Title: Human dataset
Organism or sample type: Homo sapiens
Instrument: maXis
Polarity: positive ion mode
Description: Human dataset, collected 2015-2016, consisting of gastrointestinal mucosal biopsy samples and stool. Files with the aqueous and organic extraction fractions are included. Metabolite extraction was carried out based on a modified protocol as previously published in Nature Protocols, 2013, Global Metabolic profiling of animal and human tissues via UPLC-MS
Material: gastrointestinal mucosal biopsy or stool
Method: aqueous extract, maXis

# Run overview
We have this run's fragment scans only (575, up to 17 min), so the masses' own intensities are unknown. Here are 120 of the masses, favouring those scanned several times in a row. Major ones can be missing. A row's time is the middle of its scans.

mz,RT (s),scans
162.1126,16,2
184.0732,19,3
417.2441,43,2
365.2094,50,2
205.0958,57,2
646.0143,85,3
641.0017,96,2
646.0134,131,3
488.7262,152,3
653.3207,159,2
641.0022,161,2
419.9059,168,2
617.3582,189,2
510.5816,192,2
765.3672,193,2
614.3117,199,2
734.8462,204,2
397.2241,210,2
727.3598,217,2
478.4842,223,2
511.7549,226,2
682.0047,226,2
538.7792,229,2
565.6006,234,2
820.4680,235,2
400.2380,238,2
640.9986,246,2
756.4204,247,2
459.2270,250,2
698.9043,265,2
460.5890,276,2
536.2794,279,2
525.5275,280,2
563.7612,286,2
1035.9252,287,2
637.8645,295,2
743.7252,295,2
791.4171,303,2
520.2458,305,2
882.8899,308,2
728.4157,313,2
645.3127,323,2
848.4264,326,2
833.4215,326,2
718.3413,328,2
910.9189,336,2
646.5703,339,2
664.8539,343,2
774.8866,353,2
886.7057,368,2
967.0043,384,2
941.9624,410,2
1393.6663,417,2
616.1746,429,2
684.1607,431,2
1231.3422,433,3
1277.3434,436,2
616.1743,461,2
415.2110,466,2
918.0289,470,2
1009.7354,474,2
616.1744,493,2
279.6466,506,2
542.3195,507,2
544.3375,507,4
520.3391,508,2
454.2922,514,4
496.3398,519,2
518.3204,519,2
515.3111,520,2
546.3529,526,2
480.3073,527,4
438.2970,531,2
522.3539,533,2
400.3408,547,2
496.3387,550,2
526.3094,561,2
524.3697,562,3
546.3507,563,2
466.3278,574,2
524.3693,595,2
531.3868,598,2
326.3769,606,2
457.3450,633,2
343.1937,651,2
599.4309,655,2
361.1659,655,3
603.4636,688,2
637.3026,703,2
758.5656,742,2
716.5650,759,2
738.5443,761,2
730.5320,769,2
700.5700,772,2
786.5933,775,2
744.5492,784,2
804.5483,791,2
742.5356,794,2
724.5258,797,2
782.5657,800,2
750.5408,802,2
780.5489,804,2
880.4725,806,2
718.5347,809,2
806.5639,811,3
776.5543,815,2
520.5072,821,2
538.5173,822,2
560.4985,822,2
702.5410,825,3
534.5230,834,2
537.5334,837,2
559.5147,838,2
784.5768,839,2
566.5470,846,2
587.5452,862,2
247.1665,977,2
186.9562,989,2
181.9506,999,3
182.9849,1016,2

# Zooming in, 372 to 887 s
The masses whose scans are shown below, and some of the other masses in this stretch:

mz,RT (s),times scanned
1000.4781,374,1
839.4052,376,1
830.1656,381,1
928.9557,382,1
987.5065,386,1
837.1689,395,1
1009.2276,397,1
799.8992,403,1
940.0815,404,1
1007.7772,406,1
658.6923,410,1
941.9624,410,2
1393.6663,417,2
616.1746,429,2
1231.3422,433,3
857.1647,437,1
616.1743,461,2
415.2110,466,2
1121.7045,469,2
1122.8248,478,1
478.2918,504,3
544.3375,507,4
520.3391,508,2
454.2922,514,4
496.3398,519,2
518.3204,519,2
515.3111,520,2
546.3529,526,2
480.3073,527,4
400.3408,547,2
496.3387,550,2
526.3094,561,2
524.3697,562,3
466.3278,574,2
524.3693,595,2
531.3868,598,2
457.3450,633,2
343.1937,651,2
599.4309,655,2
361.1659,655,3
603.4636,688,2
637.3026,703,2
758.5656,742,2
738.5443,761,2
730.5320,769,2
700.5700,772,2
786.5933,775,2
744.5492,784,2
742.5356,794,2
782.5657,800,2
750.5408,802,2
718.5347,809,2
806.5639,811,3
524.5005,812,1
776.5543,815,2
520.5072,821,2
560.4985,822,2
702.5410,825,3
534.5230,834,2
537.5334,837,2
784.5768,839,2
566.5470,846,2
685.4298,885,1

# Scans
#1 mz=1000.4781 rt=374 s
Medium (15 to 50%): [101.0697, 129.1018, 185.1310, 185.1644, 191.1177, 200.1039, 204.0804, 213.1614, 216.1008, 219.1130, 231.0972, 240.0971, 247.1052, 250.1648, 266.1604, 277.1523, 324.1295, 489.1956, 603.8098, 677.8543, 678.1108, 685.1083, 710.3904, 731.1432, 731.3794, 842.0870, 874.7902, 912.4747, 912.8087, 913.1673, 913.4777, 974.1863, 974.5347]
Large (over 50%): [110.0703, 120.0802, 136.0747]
Low-mass fragments fit 120.0802 C8H10N+, 101.0697 C4H9N2O+. Commonly read as 120.0802 (phenylalanine immonium), though other structures fit. No confident formula. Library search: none.

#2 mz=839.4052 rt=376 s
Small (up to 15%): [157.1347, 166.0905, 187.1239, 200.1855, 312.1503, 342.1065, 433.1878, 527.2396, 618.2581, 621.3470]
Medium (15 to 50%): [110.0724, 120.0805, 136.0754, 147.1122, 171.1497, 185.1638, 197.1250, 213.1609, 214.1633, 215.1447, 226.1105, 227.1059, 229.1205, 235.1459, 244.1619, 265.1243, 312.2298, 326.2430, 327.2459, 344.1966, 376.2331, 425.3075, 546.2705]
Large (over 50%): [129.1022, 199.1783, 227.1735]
Low-mass fragments fit 171.1497 C9H19N2O+, 120.0805 C8H10N+. Commonly read as 120.0805 (phenylalanine immonium), though other structures fit. No confident formula. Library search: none.

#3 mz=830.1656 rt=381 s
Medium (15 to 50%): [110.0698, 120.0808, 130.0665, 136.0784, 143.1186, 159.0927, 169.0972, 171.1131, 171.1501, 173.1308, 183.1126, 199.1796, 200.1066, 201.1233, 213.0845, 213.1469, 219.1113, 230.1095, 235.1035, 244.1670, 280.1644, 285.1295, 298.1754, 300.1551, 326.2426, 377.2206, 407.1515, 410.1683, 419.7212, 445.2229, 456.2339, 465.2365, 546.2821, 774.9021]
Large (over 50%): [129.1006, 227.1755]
Low-mass fragments fit 171.1501 C9H19N2O+, 143.1186 C7H15N2O+, 120.0808 C8H10N+. Commonly read as 120.0808 (phenylalanine immonium), though other structures fit. No confident formula. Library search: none.

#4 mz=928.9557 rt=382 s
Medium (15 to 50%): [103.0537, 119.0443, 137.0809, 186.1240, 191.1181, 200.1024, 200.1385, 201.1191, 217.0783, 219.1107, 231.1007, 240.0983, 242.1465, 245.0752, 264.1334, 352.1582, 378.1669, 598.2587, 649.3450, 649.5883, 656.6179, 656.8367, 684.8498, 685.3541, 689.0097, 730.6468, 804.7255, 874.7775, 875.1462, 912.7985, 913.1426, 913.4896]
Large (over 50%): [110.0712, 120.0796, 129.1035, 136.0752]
Low-mass fragments fit 103.0537 C8H7+. No confident formula. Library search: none.

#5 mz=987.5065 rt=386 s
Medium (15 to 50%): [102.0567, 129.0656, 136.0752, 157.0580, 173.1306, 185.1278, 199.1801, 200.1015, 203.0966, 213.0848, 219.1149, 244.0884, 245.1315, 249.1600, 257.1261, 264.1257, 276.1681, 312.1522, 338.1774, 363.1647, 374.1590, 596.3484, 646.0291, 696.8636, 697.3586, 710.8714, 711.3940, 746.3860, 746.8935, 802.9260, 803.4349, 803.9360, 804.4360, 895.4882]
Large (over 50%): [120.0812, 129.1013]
Low-mass fragments fit 120.0812 C8H10N+. Commonly read as 120.0812 (phenylalanine immonium), though other structures fit. No confident formula. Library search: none.

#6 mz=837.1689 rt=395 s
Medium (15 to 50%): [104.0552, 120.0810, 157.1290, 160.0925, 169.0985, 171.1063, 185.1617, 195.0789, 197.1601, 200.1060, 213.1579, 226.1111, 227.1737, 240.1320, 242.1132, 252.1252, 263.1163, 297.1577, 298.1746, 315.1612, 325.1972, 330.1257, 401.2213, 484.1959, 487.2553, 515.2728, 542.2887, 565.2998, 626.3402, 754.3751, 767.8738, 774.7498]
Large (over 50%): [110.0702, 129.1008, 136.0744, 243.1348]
Low-mass fragments fit 120.0810 C8H10N+. Commonly read as 120.0810 (phenylalanine immonium), though other structures fit. No confident formula. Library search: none.

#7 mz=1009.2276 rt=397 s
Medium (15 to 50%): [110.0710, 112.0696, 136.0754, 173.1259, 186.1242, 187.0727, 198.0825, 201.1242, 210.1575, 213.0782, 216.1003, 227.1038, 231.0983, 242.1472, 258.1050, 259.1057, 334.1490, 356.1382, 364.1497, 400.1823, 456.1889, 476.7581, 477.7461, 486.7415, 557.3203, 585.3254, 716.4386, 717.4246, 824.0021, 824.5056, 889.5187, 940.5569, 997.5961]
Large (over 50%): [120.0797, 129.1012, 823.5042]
No confident formula. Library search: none.

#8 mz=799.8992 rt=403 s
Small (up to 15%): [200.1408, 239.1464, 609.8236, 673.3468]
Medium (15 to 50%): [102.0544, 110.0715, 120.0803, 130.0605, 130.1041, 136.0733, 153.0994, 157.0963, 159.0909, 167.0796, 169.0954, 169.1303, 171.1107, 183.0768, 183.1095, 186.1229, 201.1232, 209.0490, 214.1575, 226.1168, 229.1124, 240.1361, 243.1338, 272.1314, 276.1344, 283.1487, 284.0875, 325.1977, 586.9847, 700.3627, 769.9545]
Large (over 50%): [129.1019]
Low-mass fragments fit 120.0803 C8H10N+, 102.0544 C4H8NO2+. Commonly read as 120.0803 (phenylalanine immonium), though other structures fit. No confident formula. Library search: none.

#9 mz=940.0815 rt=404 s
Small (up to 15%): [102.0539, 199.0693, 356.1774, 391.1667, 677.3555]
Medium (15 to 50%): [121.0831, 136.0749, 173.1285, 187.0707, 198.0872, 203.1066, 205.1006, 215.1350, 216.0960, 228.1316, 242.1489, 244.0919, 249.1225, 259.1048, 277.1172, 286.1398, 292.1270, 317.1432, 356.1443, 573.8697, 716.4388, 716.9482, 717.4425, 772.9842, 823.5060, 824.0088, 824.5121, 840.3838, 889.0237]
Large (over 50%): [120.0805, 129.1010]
Low-mass fragments fit 120.0805 C8H10N+, 102.0539 C4H8NO2+. Commonly read as 120.0805 (phenylalanine immonium), though other structures fit. No confident formula. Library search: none.

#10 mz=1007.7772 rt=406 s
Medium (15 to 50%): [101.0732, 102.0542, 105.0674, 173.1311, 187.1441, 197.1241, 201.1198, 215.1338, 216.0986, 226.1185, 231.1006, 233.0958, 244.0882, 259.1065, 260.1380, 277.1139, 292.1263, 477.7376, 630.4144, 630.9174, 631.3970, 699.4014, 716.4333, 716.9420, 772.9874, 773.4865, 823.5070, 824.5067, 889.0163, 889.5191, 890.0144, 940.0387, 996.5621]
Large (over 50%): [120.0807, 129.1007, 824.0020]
Low-mass fragments fit 120.0807 C8H10N+, 102.0542 C4H8NO2+. Commonly read as 120.0807 (phenylalanine immonium), though other structures fit. No confident formula. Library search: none.

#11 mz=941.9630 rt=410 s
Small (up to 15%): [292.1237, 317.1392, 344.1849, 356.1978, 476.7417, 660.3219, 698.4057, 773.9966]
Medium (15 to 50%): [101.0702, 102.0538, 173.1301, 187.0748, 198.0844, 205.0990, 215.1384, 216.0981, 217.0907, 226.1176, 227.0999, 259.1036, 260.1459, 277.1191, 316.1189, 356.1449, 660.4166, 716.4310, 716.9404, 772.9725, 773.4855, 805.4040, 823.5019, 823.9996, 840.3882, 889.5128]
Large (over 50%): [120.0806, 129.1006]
Low-mass fragments fit 120.0806 C8H10N+, 102.0538 C4H8NO2+, 101.0702 C4H9N2O+. Commonly read as 120.0806 (phenylalanine immonium), though other structures fit. No confident formula. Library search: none.

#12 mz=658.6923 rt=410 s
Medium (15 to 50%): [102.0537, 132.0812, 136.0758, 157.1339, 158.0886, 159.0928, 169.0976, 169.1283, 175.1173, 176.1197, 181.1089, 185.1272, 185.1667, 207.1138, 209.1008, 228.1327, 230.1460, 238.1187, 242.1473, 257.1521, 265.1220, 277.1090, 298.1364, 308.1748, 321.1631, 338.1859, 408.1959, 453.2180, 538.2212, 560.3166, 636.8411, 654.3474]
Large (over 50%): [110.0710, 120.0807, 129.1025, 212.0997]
Low-mass fragments fit 157.1339 C8H17N2O+, 132.0812 C9H10N+, 120.0807 C8H10N+, 102.0537 C4H8NO2+. Commonly read as 120.0807 (phenylalanine immonium), though other structures fit. No confident formula. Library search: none.

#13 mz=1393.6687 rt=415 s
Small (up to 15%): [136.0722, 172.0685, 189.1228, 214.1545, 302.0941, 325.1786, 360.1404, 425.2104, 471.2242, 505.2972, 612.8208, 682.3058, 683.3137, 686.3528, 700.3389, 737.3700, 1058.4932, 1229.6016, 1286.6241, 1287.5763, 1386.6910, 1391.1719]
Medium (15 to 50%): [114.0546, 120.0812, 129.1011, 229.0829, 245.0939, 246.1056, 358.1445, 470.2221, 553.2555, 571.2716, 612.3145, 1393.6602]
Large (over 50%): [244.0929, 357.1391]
Low-mass fragments fit 120.0812 C8H10N+, 114.0546 C5H8NO2+. Commonly read as 120.0812 (phenylalanine immonium), though other structures fit. No confident formula. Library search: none.

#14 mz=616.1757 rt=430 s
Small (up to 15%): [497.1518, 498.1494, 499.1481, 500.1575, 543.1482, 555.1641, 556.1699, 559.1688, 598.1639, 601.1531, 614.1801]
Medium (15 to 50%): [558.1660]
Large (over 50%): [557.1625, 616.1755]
Tentative formulas, best first: C28H30N3O13+, score 0.22. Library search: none.

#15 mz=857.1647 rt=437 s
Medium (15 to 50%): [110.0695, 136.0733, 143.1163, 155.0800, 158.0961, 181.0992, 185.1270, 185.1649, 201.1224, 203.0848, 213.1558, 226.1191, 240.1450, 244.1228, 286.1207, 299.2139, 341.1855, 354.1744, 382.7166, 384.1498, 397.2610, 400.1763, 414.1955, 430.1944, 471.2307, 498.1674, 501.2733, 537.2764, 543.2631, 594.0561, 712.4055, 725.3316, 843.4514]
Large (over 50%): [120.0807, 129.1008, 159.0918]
Low-mass fragments fit 158.0961 C11H12N+, 120.0807 C8H10N+. Commonly read as 120.0807 (phenylalanine immonium), though other structures fit. No confident formula. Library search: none.

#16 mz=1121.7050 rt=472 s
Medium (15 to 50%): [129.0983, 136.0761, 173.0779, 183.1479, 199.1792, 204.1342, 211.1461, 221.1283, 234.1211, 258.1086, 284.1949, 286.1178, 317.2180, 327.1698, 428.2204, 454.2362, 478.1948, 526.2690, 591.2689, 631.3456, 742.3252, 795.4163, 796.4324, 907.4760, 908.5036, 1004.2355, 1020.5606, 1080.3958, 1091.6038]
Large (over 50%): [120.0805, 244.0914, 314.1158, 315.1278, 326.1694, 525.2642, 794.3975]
Low-mass fragments fit 136.0761 C8H10NO+, 120.0805 C8H10N+. Commonly read as 136.0761 (tyrosine immonium), 120.0805 (phenylalanine immonium), though other structures fit. No confident formula. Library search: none.

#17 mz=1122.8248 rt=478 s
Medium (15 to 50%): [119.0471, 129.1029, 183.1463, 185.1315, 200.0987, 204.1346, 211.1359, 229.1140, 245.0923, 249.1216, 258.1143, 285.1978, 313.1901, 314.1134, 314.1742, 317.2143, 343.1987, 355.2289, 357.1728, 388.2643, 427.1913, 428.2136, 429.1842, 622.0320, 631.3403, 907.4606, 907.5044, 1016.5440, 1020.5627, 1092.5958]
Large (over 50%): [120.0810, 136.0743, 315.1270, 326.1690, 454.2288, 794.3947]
Low-mass fragments fit 120.0810 C8H10N+. Commonly read as 120.0810 (phenylalanine immonium), though other structures fit. No confident formula. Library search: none.

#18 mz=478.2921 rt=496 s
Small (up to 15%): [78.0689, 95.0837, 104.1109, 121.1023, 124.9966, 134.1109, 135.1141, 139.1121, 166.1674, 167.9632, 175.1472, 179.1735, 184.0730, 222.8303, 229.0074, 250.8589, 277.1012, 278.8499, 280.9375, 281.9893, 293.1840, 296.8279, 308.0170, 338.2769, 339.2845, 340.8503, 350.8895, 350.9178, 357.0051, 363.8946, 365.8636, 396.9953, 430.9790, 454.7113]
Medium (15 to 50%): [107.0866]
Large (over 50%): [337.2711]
Tentative composition C23H45NO7P+.
Peak formulas, by exact mass: m/z 107.0866 C8H11+; m/z 139.1121 C9H15O+; m/z 175.1472 C13H19+; m/z 184.0730 C5H15NO4P+; m/z 337.2711 C21H37O3+

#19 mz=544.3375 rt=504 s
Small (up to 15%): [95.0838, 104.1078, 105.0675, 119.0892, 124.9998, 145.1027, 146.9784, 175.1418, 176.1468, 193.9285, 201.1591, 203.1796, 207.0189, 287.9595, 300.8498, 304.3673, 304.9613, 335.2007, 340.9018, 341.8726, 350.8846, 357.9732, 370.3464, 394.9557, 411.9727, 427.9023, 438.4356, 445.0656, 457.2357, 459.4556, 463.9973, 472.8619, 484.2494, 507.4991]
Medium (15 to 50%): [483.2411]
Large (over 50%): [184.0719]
Tentative composition C28H51NO7P+.
Peak formulas, by exact mass: m/z 104.1078 C5H14NO+; m/z 124.9998 C2H6O4P+; m/z 184.0719 C5H15NO4P+; m/z 203.1796 C15H23+; m/z 207.0189 C10H8O3P+; m/z 370.3464 C26H44N+; m/z 457.2357 C23H38O7P+ (C5H13N lost)

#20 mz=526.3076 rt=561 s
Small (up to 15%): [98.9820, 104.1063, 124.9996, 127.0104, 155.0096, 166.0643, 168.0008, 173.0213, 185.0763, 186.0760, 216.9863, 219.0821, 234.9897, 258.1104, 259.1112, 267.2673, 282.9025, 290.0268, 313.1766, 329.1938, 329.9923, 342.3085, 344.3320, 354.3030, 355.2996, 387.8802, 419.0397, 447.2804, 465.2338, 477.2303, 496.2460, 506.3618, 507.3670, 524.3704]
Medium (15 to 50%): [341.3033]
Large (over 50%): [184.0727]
Likely the lipid LPS 18:0 (C24H48NO9P, [M+H]+).
Peak formulas, by exact mass: m/z 104.1063 C5H14NO+; m/z 184.0727 C5H15NO4P+; m/z 341.3033 C21H41O3+

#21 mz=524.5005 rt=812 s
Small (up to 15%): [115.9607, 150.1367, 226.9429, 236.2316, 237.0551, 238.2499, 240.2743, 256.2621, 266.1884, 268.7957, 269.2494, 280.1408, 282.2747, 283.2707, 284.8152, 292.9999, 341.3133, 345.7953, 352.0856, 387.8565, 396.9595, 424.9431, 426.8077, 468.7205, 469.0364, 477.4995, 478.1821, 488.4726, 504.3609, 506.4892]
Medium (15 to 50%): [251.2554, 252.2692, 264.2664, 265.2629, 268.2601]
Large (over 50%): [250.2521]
A weak lead: Cer 33:1;O2, C33H65NO3, [M+H]+.
Peak formulas, by exact mass: m/z 250.2521 C17H32N+; m/z 252.2692 C17H34N+; m/z 256.2621 C16H34NO+; m/z 264.2664 C18H34N+; m/z 506.4892 C33H64NO2+ (H2O lost)

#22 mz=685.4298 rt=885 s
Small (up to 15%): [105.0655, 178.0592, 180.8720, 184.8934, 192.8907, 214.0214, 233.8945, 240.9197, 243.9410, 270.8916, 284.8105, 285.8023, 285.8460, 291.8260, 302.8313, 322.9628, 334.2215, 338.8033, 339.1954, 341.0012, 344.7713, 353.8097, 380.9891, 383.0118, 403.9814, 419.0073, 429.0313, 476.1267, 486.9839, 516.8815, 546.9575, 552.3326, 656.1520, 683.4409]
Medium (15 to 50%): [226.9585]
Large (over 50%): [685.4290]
Tentative composition C42H63NaO4P+. Another ion of the same compound would help confirm this. Some main peaks are unassigned, so the spectrum may be mixed.

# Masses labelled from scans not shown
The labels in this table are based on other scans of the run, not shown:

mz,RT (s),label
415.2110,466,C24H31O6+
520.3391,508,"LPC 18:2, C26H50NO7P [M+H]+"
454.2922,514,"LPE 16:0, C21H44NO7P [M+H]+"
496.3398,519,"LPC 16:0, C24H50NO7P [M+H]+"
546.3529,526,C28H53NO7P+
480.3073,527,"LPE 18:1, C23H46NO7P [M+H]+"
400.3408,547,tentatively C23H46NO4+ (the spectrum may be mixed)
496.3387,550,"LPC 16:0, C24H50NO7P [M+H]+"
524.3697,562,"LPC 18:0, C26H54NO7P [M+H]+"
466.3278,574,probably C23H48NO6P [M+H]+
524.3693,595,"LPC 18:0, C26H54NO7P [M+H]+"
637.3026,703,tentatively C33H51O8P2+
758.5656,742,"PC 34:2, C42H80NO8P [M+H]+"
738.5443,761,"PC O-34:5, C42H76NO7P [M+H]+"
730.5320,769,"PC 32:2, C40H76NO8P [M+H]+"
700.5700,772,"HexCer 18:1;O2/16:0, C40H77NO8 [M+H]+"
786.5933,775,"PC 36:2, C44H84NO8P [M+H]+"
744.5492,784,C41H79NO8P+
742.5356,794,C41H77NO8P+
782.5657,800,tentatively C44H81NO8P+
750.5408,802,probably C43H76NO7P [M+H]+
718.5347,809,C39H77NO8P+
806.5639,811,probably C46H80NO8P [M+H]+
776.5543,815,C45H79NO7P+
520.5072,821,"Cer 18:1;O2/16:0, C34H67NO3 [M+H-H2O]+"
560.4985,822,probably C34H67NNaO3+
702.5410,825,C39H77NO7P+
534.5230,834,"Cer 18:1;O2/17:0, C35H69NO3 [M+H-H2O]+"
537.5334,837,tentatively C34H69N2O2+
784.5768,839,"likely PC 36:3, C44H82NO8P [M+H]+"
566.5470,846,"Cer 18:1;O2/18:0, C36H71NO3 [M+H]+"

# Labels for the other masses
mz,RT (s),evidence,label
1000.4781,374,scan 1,no label
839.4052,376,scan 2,no label
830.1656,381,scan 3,no label
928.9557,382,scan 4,no label
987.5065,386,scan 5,no label
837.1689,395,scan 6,no label
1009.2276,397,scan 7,no label
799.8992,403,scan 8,no label
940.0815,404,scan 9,no label
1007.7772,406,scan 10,no label
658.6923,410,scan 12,no label
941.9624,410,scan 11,no label
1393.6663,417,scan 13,no label
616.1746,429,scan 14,no label
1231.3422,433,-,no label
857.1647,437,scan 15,no label
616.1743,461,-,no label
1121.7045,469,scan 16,no label
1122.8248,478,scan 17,no label
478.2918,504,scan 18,tentatively C23H45NO7P+
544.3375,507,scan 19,tentatively C28H51NO7P+
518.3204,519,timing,probably [M+Na]+ of the molecule that gives 496.3398 (LPC 16:0)
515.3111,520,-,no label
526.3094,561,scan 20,"likely LPS 18:0, C24H48NO9P [M+H]+"
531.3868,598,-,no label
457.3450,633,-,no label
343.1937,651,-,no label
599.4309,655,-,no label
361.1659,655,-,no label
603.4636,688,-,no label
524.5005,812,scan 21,"tentatively Cer 33:1;O2, C33H65NO3 [M+H]+"
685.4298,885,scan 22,tentatively C42H63NaO4P+ (the spectrum may be mixed)

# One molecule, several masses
- At 519 s, 2 masses probably come from one molecule, LPC 16:0 (C24H50NO7P): 496.3398 [M+H]+ and 518.3204 [M+Na]+.